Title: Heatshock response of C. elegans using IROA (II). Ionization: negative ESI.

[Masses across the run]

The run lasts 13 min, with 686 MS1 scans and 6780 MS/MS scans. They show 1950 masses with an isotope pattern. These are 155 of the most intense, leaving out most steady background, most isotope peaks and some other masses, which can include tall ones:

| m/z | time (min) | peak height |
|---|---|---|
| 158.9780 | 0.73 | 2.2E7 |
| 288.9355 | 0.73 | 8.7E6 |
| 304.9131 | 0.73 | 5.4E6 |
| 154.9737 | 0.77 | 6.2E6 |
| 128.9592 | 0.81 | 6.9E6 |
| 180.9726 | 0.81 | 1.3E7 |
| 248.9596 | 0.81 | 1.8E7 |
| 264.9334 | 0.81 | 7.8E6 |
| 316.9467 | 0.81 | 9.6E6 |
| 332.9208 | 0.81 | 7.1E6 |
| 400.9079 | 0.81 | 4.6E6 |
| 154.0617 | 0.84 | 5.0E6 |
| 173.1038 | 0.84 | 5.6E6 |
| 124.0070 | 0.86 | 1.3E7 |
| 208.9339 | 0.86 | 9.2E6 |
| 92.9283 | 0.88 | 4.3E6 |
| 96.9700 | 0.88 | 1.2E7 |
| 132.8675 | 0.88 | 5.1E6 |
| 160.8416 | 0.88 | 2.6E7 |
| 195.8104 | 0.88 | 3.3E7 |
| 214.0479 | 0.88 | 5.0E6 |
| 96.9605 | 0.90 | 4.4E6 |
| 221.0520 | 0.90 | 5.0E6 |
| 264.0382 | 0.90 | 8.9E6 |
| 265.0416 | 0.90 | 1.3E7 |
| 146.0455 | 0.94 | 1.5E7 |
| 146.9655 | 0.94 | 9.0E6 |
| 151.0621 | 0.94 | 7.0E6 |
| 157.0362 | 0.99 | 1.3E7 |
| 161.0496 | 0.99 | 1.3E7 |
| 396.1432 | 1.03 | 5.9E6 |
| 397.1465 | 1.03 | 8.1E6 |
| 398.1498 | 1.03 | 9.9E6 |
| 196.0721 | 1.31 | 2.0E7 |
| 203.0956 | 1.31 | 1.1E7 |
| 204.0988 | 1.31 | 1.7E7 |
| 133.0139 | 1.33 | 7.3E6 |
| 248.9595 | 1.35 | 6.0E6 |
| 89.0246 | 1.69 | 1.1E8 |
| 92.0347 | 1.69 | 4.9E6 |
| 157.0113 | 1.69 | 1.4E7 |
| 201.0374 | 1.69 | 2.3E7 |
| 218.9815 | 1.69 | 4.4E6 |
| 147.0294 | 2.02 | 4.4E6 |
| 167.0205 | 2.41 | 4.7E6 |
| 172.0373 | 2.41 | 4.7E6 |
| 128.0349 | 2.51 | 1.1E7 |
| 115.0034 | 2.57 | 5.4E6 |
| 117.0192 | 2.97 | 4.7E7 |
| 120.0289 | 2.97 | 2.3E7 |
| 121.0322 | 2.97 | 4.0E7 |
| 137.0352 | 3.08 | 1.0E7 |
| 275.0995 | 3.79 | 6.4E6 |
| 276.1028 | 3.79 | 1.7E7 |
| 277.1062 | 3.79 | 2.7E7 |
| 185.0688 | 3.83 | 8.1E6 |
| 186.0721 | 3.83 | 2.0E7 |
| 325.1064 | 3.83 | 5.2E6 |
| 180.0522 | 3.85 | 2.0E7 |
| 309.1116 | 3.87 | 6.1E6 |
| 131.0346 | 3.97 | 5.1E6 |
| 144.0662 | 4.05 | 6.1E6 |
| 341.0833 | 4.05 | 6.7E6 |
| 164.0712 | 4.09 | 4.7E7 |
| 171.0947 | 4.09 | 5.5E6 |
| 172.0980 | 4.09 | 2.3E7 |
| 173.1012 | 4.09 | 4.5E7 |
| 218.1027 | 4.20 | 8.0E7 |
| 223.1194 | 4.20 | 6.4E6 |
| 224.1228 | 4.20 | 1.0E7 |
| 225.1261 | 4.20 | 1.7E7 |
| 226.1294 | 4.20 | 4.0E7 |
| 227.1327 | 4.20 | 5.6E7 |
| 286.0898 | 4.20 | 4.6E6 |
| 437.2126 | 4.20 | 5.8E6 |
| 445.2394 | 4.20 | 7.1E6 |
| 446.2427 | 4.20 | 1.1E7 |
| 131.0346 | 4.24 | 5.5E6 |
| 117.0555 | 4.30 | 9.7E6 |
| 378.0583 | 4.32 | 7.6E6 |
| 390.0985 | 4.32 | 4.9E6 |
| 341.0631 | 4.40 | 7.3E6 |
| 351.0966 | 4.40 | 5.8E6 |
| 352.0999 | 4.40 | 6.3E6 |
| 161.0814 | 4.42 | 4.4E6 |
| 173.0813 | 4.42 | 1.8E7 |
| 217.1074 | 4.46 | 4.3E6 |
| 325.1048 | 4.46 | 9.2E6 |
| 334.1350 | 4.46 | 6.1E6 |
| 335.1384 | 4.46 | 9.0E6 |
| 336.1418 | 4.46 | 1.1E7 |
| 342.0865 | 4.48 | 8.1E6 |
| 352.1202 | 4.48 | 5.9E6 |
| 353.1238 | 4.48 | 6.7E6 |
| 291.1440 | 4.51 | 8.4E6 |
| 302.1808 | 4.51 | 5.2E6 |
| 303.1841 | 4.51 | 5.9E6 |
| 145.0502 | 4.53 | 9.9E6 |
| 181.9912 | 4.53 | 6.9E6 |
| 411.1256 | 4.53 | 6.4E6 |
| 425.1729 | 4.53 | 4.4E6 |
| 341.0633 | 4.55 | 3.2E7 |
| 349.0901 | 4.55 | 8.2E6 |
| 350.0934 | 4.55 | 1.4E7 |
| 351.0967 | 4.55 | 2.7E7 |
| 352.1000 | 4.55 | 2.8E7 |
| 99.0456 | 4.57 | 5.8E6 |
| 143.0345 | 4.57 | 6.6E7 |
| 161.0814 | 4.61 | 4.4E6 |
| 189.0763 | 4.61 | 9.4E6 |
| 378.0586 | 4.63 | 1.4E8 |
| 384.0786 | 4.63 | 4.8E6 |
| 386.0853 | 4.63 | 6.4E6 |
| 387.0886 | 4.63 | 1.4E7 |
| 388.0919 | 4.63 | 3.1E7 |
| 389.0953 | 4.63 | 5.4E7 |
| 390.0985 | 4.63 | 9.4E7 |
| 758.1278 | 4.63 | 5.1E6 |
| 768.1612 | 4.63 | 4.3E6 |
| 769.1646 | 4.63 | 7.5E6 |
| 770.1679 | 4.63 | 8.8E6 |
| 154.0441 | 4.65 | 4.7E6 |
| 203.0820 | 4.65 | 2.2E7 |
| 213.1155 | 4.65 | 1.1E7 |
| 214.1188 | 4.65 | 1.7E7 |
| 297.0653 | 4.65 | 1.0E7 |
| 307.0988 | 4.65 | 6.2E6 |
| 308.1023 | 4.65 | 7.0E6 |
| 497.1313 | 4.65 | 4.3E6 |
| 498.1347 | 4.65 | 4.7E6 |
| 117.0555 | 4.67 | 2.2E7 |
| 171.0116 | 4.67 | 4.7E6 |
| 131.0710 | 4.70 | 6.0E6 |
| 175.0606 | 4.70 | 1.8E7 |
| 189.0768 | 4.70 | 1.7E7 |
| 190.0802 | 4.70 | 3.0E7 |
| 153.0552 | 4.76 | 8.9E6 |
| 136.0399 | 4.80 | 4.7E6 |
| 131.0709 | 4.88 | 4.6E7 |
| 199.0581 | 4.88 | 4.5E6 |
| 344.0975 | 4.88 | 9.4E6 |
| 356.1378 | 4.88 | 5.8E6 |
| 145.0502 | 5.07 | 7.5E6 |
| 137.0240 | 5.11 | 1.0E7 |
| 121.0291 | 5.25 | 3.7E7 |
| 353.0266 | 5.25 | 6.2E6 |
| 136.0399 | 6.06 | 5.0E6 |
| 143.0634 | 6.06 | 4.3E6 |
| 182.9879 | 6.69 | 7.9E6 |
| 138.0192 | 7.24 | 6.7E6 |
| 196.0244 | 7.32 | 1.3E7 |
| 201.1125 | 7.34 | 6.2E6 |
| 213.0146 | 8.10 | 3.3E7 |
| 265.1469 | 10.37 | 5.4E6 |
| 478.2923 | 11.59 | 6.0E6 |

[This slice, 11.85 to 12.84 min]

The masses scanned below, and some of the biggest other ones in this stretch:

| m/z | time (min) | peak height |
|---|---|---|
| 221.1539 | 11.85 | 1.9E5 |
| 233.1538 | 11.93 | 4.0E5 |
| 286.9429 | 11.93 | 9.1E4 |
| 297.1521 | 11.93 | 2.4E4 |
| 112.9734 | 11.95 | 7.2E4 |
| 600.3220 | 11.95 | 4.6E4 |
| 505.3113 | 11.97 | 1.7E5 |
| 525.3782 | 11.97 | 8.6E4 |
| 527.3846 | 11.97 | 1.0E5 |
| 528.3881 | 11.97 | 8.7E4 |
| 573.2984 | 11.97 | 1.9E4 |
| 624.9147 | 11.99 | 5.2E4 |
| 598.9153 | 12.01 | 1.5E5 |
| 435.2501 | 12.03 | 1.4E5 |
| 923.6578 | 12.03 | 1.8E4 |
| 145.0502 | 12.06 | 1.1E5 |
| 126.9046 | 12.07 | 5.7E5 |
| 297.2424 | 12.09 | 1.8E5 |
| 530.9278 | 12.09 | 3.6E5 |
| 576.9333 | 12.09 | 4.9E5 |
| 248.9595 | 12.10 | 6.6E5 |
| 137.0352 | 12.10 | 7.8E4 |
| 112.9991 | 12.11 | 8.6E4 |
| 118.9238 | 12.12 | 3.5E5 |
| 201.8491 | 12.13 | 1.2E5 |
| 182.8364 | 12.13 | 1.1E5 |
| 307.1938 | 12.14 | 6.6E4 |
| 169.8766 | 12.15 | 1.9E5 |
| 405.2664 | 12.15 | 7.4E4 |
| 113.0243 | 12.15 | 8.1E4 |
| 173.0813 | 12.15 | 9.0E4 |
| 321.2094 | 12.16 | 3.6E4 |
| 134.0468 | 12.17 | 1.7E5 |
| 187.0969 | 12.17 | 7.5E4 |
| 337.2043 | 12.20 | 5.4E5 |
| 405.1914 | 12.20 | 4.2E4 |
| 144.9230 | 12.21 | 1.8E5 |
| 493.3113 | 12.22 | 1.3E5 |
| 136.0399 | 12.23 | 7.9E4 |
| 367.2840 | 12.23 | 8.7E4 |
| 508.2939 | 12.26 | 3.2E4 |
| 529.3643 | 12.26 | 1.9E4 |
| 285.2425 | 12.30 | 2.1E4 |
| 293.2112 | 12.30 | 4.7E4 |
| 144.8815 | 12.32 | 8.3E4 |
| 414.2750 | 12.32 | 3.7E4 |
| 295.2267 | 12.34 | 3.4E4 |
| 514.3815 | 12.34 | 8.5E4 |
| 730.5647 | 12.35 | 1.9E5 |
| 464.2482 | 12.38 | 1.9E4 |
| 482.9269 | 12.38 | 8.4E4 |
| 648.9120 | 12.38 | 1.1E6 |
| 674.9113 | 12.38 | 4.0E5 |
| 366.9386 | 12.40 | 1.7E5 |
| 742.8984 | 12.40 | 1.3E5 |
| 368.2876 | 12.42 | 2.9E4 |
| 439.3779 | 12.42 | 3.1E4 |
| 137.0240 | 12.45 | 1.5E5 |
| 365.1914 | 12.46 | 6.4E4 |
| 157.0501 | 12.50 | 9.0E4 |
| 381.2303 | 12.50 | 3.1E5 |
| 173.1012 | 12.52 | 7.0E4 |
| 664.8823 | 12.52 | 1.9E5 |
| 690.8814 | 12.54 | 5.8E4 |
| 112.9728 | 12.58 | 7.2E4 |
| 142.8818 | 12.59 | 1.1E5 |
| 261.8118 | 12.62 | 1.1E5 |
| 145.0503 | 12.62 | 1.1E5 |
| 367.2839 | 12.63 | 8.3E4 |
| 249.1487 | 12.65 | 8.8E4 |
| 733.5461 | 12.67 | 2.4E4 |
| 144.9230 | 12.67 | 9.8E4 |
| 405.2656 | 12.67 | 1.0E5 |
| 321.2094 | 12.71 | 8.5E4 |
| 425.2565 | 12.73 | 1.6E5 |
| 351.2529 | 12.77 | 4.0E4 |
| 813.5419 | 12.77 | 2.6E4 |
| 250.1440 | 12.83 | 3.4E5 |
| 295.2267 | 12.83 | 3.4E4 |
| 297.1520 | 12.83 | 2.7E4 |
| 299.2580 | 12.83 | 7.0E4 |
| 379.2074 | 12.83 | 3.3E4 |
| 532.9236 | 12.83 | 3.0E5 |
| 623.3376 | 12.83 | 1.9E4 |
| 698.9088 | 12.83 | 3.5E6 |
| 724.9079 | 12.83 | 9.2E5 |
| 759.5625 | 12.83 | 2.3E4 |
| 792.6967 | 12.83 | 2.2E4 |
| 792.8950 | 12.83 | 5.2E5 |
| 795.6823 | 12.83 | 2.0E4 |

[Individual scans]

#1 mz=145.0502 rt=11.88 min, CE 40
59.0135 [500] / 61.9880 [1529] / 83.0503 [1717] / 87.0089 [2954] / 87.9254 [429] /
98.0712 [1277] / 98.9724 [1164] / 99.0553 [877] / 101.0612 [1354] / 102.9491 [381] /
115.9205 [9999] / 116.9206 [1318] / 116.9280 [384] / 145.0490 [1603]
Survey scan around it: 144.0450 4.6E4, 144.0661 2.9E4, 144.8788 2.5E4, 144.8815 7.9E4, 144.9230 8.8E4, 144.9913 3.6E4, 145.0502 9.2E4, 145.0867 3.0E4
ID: Composition C6H9O4-; not identified further. Much of the strong signal is not assigned to this ion. The spectrum may be mixed.

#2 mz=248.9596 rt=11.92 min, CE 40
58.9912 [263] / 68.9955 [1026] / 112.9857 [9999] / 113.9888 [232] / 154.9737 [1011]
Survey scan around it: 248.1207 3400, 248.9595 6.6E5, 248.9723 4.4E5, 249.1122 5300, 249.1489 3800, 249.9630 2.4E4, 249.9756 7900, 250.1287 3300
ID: Reads as inorganic or metal-containing ion. Estimated probability 0.80.

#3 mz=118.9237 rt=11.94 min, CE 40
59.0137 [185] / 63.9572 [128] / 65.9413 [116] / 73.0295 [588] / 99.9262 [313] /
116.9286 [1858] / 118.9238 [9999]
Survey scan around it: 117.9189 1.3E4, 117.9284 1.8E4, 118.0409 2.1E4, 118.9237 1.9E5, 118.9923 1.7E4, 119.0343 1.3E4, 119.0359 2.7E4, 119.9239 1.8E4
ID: Reads as inorganic or metal-containing ion. Estimated probability 0.80.

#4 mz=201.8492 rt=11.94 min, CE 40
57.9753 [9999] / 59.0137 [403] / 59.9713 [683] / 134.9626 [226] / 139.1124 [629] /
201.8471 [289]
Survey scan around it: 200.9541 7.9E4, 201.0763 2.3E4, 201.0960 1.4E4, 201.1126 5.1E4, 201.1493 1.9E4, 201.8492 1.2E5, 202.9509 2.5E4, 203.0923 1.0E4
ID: Reads as inorganic or metal-containing ion. Estimated probability 0.80. The spectrum may be mixed.

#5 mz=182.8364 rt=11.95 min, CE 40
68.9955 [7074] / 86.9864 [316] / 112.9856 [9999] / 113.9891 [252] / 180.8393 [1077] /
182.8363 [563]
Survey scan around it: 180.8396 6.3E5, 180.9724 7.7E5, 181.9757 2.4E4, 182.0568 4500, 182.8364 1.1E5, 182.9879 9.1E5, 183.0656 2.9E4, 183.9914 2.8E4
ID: Reads as inorganic or metal-containing ion. Estimated probability 0.80. The spectrum may be mixed.

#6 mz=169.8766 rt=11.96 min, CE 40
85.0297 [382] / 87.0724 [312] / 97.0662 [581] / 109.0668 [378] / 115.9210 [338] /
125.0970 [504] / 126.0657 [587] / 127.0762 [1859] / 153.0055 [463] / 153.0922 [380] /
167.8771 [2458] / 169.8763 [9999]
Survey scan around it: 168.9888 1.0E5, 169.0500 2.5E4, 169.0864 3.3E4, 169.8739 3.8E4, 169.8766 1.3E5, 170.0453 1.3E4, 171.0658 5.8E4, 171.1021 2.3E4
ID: No confident formula. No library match.

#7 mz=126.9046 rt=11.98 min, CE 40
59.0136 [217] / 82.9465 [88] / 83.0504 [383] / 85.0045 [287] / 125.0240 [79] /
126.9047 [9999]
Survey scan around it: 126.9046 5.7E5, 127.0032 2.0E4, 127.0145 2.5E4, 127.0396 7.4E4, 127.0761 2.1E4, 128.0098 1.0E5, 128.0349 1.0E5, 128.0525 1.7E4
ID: No confident formula. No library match.

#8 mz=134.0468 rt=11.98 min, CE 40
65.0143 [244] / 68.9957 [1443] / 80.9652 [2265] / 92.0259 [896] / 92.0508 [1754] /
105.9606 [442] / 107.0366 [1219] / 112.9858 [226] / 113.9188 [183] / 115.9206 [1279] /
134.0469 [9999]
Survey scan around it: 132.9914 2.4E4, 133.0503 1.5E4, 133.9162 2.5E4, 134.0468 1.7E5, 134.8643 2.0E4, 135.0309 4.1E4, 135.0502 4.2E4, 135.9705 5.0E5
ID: Precursor loses HCN to 107.0366. No confident formula. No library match.

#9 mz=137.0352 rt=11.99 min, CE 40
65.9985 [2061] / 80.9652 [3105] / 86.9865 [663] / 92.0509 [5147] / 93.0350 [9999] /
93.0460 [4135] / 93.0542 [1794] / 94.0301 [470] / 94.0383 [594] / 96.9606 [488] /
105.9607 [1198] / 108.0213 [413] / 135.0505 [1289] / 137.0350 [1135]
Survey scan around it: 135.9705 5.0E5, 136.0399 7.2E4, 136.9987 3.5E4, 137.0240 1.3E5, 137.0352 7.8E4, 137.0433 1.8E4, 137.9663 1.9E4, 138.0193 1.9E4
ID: Precursor loses CO2 to 93.0460. Composition C6H5N2O2-; not identified further. The spectrum may be mixed.

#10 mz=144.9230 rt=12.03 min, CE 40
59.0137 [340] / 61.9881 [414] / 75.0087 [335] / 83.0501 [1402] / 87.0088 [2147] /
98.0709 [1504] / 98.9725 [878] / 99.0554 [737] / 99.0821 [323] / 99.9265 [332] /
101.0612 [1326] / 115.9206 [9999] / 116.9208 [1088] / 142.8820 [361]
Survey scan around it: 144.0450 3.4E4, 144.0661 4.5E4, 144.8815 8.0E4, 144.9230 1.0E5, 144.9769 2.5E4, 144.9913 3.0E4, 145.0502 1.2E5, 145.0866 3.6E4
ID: Probably not a sample metabolite as such: iron adduct ion, FeC2HO4-. Estimated probability 0.87. The spectrum may be mixed.

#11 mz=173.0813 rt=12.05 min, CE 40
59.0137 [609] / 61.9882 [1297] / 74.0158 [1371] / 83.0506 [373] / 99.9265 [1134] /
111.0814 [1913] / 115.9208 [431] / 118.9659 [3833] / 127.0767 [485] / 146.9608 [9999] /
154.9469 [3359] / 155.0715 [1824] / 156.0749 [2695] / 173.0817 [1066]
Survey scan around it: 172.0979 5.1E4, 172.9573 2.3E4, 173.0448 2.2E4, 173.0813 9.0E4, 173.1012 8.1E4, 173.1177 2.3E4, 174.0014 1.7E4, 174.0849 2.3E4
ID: No confident formula. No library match. The spectrum may be mixed.

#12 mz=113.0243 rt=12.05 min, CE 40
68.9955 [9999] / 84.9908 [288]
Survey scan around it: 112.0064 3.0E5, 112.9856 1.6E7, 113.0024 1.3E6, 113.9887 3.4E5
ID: Ion C5H5O3-, likely [M-H]- of C5H6O3; structure open. Much of the strong signal is not assigned to this ion. The spectrum may be mixed.

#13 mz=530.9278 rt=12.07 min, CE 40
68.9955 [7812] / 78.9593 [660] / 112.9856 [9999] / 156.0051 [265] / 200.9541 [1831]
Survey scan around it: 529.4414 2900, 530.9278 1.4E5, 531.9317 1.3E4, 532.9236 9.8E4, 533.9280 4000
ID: Reads as inorganic or metal-containing ion. Estimated probability 0.80.

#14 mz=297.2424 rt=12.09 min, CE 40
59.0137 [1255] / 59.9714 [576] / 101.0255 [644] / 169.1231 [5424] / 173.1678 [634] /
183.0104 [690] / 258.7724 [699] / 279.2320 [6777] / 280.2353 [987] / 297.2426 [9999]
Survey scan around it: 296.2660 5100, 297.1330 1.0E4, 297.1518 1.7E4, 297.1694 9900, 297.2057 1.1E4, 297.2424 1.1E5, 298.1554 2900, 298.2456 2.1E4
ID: Precursor loses H2O to 279.2320. Tentatively the lipid FA 18:1;O (C18H34O3, [M-H]-). Estimated probability 0.56.

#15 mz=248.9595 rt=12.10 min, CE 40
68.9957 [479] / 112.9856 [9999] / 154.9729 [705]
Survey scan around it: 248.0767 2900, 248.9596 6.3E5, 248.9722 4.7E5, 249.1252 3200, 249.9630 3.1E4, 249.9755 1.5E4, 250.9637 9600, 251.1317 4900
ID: Reads as inorganic or metal-containing ion. A better scan would help confirm this. Estimated probability 0.78.

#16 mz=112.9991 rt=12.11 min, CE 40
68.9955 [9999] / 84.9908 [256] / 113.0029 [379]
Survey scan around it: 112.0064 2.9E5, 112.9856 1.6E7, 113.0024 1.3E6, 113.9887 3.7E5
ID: Best ion formula, uncertain: C3HN2O3-. A better scan would help confirm this. Much of the strong signal is not assigned to this ion. The spectrum may be mixed.

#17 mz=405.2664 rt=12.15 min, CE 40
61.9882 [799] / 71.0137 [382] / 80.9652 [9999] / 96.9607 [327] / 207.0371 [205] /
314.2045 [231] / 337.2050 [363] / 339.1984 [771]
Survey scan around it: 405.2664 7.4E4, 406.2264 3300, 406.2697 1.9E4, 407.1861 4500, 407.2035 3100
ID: Ion C21H41O5S-, likely [M-H]- of C21H42O5S; structure open. Estimated probability 0.98.
Chance of each structure for C21H42O5S [M-H]-:
- CCCCCCCCCCCCCCCCCCOC(=O)CCS(=O)(=O)O (in silico) (0.15)
- something else (0.85)

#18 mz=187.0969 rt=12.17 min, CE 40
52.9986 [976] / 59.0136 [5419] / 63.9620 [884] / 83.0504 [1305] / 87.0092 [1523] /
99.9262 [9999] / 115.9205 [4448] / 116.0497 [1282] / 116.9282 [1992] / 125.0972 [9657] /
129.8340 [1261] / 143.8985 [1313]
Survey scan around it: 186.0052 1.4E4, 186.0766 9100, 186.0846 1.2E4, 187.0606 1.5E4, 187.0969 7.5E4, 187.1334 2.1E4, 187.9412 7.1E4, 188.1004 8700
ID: Composition C9H15O4-; not identified further. Much of the strong signal is not assigned to this ion.

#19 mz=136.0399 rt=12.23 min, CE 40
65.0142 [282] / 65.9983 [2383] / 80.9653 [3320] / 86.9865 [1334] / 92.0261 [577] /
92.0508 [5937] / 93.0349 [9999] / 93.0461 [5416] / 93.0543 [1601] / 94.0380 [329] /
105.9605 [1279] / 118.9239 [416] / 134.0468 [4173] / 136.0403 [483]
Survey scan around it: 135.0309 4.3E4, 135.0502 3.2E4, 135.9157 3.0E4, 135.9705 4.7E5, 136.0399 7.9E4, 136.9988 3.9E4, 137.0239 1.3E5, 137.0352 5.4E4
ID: Precursor loses HNCO to 93.0349, CO2 to 92.0508. No confident formula. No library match. The spectrum may be mixed.

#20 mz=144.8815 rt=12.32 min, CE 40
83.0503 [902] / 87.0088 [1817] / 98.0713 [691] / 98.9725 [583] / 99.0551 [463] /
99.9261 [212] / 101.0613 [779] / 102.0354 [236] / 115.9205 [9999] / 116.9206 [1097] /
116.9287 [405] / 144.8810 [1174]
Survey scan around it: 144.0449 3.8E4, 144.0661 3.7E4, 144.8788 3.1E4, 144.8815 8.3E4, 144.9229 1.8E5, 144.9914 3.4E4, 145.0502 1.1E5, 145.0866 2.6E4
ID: No confident formula. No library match. The spectrum may be mixed.

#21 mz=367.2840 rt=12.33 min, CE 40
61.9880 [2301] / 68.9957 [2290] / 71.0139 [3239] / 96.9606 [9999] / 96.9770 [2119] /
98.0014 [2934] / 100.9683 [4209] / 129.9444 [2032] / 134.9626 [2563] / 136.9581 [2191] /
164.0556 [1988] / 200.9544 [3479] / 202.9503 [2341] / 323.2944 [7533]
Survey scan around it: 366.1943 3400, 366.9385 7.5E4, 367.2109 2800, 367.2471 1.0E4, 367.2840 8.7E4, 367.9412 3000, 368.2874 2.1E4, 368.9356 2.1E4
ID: Precursor loses CO2 to 323.2944. Best ion formula, uncertain: C22H39O4-. Much of the strong signal is not assigned to this ion. The spectrum may be mixed.

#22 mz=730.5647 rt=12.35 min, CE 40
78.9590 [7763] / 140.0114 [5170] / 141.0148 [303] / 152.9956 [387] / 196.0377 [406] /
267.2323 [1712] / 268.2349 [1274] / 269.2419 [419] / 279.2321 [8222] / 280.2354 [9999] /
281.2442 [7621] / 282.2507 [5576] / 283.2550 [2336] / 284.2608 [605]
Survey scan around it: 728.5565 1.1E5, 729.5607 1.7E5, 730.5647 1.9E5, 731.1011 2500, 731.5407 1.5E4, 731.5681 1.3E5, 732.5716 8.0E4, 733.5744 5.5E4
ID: Best ion formula, uncertain: C41H79NO7P-. What was isolated is the M+2 isotope of that ion. Estimated probability 0.81.

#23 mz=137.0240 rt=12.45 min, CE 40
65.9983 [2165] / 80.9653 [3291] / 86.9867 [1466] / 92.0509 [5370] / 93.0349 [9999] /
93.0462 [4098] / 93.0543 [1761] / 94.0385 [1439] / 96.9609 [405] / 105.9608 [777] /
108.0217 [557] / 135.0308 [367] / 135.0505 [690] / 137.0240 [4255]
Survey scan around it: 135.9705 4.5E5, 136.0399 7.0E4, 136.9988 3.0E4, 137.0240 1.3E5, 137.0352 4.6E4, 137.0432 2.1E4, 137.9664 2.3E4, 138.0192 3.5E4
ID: Precursor loses CO2 to 93.0349. Ion C7H5O3-, likely [M-H]- of C7H6O3; structure open.

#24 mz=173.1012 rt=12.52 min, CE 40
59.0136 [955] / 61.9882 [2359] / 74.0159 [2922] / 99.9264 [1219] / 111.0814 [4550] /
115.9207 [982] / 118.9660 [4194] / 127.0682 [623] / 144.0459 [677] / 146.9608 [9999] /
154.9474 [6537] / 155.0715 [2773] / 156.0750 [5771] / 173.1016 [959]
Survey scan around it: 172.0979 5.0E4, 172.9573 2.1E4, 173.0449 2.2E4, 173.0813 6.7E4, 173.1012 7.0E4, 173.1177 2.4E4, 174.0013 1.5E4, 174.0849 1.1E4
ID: Precursor loses NH3 to 156.0750. No confident formula. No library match. The spectrum may be mixed.

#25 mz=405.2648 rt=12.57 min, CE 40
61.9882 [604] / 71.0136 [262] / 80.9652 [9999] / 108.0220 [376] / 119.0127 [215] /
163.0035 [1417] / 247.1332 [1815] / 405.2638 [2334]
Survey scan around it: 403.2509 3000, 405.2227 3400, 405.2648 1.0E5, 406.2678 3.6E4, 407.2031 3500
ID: Ion C21H41O5S-, likely [M-H]- of C21H42O5S; structure open. Estimated probability 0.95.
Chance of each structure for C21H42O5S [M-H]-:
- CCCCCCCCCCCCCCCCCCOC(=O)CCS(=O)(=O)O (in silico) (0.15)
- something else (0.85)

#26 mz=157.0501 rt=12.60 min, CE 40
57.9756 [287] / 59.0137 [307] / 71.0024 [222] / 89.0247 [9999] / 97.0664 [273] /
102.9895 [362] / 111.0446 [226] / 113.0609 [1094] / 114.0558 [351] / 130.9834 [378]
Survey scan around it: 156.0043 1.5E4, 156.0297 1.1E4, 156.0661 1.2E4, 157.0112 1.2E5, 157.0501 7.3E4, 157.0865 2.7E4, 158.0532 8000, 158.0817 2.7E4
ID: Composition C7H9O4-; not identified further. Estimated probability 0.99.

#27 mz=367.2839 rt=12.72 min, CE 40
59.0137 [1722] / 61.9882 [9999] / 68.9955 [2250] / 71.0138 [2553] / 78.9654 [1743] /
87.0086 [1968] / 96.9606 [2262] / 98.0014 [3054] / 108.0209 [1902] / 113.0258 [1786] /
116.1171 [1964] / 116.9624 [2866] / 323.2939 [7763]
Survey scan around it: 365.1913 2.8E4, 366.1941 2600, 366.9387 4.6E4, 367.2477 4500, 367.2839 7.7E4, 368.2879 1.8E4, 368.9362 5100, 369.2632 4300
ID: Precursor loses CO2 to 323.2939. Best ion formula, uncertain: C22H39O4-.

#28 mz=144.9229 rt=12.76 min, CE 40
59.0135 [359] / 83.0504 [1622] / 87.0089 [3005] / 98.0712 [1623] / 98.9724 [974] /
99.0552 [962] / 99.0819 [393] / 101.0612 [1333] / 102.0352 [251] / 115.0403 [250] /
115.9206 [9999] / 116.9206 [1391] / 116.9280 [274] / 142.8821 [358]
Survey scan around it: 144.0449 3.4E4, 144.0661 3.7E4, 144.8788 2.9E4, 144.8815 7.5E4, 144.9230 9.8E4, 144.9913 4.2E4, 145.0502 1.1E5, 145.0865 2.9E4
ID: Probably not a sample metabolite as such: iron adduct ion, FeC2HO4-. Estimated probability 0.87. The spectrum may be mixed.

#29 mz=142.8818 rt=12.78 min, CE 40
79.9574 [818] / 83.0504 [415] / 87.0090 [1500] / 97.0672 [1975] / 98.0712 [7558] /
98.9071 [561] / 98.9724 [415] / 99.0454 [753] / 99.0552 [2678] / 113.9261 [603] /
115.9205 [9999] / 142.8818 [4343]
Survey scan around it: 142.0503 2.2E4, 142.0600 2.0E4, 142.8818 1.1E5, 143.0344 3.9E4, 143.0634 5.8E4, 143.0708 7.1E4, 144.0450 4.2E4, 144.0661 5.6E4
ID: No confident formula. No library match. The spectrum may be mixed.

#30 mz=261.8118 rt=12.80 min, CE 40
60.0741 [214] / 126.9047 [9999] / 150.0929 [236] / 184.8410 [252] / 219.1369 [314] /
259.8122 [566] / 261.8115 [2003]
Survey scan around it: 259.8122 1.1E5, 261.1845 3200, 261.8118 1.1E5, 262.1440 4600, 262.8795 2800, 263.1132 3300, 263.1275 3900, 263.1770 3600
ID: Reads as inorganic or metal-containing ion. Estimated probability 0.65.

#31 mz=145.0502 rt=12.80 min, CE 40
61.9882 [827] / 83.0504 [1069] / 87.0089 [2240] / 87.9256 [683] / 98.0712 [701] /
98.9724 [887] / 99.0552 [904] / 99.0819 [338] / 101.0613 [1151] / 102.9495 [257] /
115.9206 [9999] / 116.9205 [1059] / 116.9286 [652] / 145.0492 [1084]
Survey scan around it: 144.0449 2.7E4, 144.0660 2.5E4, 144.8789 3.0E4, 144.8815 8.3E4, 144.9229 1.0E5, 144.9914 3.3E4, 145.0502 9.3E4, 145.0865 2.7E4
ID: Composition C6H9O4-; not identified further. Much of the strong signal is not assigned to this ion. The spectrum may be mixed.

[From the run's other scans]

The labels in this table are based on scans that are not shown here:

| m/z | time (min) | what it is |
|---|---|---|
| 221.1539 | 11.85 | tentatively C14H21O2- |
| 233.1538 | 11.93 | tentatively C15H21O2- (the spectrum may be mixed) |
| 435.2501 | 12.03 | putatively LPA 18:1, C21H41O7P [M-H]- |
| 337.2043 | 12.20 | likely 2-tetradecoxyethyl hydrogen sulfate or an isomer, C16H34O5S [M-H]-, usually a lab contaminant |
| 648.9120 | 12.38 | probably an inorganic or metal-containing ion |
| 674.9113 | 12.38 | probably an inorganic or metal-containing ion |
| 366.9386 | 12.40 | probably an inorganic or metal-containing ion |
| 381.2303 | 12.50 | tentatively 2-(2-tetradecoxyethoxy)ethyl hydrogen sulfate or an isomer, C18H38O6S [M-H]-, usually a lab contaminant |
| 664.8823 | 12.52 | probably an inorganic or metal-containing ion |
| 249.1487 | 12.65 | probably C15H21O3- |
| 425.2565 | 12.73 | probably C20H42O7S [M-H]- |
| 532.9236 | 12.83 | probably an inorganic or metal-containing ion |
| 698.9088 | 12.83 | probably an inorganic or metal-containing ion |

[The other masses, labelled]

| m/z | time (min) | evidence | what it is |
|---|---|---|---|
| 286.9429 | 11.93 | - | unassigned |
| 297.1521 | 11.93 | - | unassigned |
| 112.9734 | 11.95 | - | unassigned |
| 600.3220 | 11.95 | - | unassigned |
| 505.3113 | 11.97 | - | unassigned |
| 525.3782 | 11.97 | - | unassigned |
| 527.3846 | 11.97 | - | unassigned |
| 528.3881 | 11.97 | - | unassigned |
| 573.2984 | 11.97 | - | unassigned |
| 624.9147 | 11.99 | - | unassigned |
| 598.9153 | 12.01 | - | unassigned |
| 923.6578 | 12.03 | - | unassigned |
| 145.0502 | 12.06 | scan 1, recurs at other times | probably C6H9O4- (the spectrum may be mixed) (perhaps background, or a peak's tail) |
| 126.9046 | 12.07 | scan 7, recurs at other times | unassigned (perhaps background, or a peak's tail) |
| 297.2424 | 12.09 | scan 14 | tentatively FA 18:1;O, C18H34O3 [M-H]- |
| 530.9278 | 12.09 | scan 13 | probably an inorganic or metal-containing ion |
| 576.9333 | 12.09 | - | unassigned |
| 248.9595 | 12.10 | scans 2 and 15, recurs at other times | probably an inorganic or metal-containing ion (perhaps background, or a peak's tail) |
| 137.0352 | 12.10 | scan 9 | probably C6H5N2O2- (the spectrum may be mixed) |
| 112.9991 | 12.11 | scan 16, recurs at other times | tentatively C3HN2O3- (the spectrum may be mixed) (perhaps background, or a peak's tail) |
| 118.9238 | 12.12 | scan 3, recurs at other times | probably an inorganic or metal-containing ion (perhaps background, or a peak's tail) |
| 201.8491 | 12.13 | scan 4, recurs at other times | probably an inorganic or metal-containing ion (perhaps background, or a peak's tail) |
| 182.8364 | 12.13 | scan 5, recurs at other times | probably an inorganic or metal-containing ion (perhaps background, or a peak's tail) |
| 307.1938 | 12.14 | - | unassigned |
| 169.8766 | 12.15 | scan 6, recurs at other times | unassigned (perhaps background, or a peak's tail) |
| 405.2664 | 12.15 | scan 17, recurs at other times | probably C21H42O5S [M-H]- (perhaps background, or a peak's tail) |
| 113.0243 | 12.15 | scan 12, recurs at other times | probably C5H6O3 [M-H]- (the spectrum may be mixed) (perhaps background, or a peak's tail) |
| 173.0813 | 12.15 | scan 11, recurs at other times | unassigned (perhaps background, or a peak's tail) |
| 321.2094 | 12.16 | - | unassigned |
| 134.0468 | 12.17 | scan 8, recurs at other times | unassigned (perhaps background, or a peak's tail) |
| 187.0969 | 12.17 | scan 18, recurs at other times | probably C9H15O4- (the spectrum may be mixed) (perhaps background, or a peak's tail) |
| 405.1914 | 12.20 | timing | probably [M-H+HCOONa]- of the molecule that gives 337.2043 (likely 2-tetradecoxyethyl hydrogen sulfate or an isomer), usually a lab contaminant |
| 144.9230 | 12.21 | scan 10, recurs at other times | probably an iron adduct ion (perhaps background, or a peak's tail) |
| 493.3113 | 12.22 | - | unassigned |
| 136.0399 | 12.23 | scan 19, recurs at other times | unassigned (perhaps background, or a peak's tail) |
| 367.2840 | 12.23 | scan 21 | tentatively C22H39O4- (the spectrum may be mixed) |
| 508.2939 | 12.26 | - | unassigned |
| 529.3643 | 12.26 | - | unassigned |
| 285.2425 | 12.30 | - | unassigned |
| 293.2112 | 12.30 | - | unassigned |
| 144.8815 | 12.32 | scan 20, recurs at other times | unassigned (perhaps background, or a peak's tail) |
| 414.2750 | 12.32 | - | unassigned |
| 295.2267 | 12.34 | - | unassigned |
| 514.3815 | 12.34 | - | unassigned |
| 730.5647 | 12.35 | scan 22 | perhaps an isotope peak of C41H79NO7P- |
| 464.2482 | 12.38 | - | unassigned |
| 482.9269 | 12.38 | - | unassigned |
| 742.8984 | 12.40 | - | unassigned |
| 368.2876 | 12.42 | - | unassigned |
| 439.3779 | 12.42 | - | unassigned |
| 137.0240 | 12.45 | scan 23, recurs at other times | probably C7H6O3 [M-H]- (perhaps background, or a peak's tail) |
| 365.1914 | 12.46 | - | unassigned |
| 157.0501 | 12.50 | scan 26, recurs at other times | C7H9O4- (perhaps background, or a peak's tail) |
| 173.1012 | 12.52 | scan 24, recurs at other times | unassigned (perhaps background, or a peak's tail) |
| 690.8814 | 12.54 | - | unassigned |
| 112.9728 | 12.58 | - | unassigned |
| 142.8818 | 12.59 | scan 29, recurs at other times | unassigned (perhaps background, or a peak's tail) |
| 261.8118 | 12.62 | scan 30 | probably an inorganic or metal-containing ion |
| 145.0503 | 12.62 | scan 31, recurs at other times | probably C6H9O4- (the spectrum may be mixed) (perhaps background, or a peak's tail) |
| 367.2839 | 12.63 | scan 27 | tentatively C22H39O4- |
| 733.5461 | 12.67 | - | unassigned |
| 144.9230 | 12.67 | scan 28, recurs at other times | probably an iron adduct ion (perhaps background, or a peak's tail) |
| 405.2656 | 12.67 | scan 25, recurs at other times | probably C21H42O5S [M-H]- (perhaps background, or a peak's tail) |
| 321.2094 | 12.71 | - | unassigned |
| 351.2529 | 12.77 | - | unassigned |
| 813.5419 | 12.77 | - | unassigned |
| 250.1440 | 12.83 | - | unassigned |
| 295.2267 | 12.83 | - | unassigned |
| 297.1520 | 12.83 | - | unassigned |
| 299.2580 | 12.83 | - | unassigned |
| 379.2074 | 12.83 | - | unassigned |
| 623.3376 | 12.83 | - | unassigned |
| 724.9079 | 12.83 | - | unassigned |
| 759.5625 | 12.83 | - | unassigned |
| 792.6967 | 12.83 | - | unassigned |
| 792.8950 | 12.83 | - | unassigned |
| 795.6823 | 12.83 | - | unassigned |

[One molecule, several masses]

- At 12.20 min, 2 masses probably come from one molecule, likely 2-tetradecoxyethyl hydrogen sulfate or an isomer (C16H34O5S), usually a lab contaminant: 337.2043 [M-H]- and 405.1914 [M-H+HCOONa]-.